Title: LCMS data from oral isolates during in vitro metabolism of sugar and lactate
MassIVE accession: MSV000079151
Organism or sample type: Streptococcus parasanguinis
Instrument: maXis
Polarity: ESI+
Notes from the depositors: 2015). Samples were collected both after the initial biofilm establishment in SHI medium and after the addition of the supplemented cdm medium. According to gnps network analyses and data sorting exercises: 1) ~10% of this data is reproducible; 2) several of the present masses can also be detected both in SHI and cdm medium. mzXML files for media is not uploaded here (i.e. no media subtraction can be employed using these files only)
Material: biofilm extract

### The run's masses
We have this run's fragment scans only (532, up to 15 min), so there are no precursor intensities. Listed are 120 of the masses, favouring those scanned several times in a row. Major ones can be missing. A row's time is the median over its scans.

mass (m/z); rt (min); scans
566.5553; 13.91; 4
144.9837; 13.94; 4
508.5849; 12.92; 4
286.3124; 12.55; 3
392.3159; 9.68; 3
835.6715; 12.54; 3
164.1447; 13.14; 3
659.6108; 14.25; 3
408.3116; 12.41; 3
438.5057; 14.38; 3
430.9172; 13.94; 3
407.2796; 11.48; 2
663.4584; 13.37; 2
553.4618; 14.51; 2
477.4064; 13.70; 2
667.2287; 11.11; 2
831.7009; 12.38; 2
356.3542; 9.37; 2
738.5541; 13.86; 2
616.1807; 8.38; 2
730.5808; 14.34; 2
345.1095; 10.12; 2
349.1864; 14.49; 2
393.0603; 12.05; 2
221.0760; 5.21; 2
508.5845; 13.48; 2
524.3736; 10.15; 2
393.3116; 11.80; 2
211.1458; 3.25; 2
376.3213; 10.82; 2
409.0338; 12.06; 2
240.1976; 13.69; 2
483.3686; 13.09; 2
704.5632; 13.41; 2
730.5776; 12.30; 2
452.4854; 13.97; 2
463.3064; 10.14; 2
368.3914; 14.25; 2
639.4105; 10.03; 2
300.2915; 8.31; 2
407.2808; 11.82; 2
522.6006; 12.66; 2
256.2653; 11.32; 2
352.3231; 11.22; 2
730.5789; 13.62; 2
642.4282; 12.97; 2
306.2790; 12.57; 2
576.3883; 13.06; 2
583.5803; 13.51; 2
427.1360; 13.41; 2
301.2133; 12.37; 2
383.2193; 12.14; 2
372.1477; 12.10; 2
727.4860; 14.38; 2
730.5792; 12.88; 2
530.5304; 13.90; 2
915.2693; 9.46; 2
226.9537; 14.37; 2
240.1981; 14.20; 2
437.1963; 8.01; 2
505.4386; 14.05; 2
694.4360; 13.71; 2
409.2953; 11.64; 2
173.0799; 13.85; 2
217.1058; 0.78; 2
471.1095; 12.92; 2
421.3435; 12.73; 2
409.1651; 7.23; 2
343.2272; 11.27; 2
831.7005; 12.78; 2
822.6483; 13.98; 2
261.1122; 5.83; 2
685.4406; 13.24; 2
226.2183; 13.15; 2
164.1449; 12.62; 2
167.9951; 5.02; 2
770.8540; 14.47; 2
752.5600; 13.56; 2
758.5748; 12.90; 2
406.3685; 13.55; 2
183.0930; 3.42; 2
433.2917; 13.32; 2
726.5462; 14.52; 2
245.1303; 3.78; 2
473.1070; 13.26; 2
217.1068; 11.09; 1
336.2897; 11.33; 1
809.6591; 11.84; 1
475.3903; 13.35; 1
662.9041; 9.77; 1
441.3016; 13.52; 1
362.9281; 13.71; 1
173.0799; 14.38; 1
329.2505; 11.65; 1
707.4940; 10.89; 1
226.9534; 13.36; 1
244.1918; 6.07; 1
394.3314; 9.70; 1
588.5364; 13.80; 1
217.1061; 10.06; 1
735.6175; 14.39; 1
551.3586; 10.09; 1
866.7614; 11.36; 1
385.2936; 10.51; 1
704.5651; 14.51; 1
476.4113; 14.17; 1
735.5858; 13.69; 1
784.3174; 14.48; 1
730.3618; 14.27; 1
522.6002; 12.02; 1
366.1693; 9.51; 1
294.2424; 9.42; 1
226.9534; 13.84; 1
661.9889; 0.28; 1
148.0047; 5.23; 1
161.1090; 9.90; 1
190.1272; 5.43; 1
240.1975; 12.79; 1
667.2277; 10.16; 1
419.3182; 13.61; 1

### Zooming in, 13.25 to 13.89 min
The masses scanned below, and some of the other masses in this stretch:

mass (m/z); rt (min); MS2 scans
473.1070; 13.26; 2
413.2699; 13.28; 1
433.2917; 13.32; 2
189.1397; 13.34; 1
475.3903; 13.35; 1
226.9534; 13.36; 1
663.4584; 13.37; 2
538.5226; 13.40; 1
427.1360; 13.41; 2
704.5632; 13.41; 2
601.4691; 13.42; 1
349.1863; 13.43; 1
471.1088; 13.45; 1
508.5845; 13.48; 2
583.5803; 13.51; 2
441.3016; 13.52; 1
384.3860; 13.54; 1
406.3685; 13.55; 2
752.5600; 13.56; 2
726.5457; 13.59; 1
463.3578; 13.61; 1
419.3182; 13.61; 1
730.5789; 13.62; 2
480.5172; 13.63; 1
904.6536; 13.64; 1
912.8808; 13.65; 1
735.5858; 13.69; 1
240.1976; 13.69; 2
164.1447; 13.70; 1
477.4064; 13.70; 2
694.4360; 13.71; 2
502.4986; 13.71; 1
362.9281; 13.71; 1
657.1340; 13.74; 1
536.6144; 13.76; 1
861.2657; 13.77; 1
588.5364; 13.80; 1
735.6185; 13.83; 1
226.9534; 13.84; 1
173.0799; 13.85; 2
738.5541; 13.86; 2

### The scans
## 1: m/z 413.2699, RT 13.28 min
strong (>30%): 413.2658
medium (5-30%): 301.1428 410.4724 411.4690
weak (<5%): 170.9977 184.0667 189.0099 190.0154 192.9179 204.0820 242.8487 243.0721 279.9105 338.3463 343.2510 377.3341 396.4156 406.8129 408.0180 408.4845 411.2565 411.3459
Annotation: Best ion formula, uncertain: C24H38NaO4+. A better scan would help confirm this.

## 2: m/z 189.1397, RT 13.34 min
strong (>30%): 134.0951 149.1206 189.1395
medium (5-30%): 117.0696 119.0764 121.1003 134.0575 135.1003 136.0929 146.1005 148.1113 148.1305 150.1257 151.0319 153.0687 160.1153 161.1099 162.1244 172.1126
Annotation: C12H17N2+; most likely C12H16N2 as [M+H]+. No structure assigned.
Structure candidates for C12H16N2 [M+H]+, most likely first:
- Ipidacrine, Nc1c2c(nc3c1CCC3)CCCC2 (6%)
- 2-(2,3,5,6-tetramethylanilino)acetonitrile, Cc1cc(C)c(C)c(NCC#N)c1C (5%)
- none of these (89%)

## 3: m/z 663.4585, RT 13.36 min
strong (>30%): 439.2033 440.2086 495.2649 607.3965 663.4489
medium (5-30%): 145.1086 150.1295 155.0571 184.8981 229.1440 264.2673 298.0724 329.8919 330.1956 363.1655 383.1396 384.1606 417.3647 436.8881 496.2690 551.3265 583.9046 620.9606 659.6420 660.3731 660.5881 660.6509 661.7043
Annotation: Assigned ions: 607.3965 C38H56O4P+, 551.3265 C34H48O4P+, 495.2649 C30H40O4P+, 439.2033 C26H32O4P+. C42H64O4P+; most likely C42H63O4P as [M+H]+. No structure assigned.

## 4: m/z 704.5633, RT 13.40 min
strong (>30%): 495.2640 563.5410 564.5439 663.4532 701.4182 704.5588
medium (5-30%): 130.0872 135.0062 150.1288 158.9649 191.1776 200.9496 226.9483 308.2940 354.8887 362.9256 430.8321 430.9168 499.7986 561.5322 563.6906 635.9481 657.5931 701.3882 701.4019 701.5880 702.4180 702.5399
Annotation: Best ion formula, uncertain: C39H79NO7P+. Much of the strong signal is not assigned to this ion.

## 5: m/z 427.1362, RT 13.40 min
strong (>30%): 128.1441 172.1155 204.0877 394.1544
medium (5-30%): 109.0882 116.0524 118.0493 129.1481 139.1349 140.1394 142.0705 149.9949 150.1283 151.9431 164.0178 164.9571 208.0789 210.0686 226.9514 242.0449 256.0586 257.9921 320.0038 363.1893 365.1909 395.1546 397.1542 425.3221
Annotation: Small ions: 150.1283 C10H16N+, 128.1441 C8H18N+, 118.0493 C4H8NO3+.

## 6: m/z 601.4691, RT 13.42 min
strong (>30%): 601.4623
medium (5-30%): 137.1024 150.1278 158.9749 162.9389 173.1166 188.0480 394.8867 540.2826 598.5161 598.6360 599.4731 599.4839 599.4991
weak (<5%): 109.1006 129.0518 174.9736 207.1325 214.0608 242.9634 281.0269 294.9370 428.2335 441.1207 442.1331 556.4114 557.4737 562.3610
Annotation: Precursor loses CO2 to 557.4737, C2H7N to 556.4114.

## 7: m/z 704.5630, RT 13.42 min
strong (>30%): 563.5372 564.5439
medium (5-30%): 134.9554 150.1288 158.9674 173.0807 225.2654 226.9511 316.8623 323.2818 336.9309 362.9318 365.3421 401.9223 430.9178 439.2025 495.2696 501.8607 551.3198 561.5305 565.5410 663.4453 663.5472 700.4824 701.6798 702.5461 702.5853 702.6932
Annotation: Assigned ions: 563.5372 C37H71O3+, 173.0807 C8H13O4+, 158.9674 CH4O7P+, 150.1288 C10H16N+. A weak lead: LPE 34:1, C39H78NO7P, [M+H]+.

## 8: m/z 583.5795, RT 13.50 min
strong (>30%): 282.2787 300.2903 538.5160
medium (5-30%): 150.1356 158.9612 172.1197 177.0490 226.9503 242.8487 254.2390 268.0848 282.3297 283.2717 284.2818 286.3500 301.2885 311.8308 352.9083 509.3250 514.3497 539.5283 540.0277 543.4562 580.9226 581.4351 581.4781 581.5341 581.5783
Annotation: Formula candidates: C36H75N2O3+ 0.34. Precursor loses C2H7N to 538.5160.

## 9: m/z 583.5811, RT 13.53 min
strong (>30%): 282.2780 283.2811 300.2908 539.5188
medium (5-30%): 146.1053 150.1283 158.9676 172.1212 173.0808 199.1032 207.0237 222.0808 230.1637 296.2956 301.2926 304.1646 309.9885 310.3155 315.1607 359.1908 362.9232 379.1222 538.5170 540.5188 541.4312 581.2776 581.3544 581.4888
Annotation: Best ion formula, uncertain: C36H75N2O3+. Another ion of the same compound would help confirm this.

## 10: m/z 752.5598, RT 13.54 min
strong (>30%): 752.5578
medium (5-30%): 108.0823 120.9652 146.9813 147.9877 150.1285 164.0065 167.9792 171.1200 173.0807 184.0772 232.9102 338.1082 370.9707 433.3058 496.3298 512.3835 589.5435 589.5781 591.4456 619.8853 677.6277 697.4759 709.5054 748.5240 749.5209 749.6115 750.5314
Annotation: Best ion formula, uncertain: C41H80NNaO7P+. Another ion of the same compound would help confirm this.

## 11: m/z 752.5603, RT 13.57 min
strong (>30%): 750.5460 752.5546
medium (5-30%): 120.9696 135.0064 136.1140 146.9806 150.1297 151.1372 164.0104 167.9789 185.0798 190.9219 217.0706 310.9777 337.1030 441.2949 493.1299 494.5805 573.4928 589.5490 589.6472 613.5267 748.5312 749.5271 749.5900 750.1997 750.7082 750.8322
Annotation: The ion is C41H80NNaO7P+. Another ion of the same compound would help confirm this.

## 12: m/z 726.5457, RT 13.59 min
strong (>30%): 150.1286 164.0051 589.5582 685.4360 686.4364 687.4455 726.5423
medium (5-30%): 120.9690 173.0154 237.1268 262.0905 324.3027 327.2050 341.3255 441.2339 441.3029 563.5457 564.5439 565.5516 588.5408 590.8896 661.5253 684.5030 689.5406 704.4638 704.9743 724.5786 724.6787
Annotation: Best ion formula, uncertain: C39H78NNaO7P+. Another ion of the same compound would help confirm this.

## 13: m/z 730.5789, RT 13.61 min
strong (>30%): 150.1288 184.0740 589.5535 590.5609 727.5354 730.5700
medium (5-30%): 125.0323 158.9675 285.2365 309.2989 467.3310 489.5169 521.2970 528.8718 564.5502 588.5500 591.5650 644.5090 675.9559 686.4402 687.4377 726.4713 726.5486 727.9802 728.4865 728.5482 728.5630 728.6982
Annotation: Best ion formula, uncertain: C41H81NO7P+.

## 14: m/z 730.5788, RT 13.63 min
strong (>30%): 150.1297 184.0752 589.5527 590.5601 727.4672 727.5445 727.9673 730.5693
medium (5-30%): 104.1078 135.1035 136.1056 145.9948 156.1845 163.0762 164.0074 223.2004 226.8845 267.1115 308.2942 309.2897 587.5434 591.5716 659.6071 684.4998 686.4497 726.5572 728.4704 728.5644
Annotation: Fragment formulas: 591.5716 C39H75O3+, 590.5601 C35H77NO3P+, 184.0752 C12H10NO+. Best ion formula, uncertain: C41H81NO7P+.

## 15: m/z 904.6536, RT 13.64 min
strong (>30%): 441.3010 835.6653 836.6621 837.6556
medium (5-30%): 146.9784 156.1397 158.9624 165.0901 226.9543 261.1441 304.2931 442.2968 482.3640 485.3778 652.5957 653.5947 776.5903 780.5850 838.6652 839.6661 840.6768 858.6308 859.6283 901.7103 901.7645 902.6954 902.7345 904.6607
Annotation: Precursor loses CH3NO to 859.6283. Small ions: 156.1397 C9H18NO+.

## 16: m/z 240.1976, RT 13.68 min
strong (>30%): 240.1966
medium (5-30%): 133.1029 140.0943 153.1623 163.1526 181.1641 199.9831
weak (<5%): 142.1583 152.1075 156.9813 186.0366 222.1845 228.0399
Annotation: Best ion formula, uncertain: C14H26NO2+. A better scan would help confirm this.

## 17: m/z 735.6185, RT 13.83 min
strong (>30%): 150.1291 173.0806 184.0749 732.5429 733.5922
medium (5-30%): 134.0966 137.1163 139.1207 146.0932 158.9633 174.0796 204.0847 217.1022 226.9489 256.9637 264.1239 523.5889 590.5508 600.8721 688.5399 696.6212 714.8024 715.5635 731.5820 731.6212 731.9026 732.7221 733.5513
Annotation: Small ions: 150.1291 C10H16N+, 134.0966 C9H12N+.

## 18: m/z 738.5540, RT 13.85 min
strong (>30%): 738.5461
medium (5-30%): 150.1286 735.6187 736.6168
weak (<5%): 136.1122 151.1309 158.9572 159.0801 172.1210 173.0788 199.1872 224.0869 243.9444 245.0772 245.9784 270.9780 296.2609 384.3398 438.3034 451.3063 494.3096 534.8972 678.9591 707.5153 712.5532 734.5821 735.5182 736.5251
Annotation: Best ion formula, uncertain: C40H77NNaO9+. Another ion of the same compound would help confirm this.

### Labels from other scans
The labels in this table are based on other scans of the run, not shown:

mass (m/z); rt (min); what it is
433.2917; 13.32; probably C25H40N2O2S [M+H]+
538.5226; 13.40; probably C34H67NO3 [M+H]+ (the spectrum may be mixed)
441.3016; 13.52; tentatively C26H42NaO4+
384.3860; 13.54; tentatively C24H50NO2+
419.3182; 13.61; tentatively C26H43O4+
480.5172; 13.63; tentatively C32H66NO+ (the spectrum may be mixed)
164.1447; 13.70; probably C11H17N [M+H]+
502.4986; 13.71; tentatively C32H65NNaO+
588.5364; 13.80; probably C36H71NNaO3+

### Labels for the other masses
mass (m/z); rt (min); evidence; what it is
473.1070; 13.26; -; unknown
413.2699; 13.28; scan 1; tentatively C24H38NaO4+
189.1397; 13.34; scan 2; probably C12H16N2 [M+H]+
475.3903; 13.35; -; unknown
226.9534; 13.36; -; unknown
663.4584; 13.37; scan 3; probably C42H63O4P [M+H]+
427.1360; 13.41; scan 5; unknown
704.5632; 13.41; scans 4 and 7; tentatively LPE 34:1, C39H78NO7P [M+H]+
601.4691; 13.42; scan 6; unknown
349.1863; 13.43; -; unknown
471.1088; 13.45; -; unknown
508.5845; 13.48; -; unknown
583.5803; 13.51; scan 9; tentatively C36H75N2O3+
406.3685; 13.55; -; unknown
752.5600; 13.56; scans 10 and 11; tentatively C41H80NNaO7P+
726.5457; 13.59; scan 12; tentatively C39H78NNaO7P+
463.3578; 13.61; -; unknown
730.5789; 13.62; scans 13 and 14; tentatively C41H81NO7P+
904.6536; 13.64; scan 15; unknown
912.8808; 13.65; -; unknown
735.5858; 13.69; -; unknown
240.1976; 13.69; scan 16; tentatively C14H26NO2+
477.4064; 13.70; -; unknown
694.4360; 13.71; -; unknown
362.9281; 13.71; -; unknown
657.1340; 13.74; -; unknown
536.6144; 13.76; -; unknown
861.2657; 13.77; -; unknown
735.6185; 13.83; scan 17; unknown
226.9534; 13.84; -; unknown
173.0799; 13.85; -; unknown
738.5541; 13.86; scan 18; tentatively C40H77NNaO9+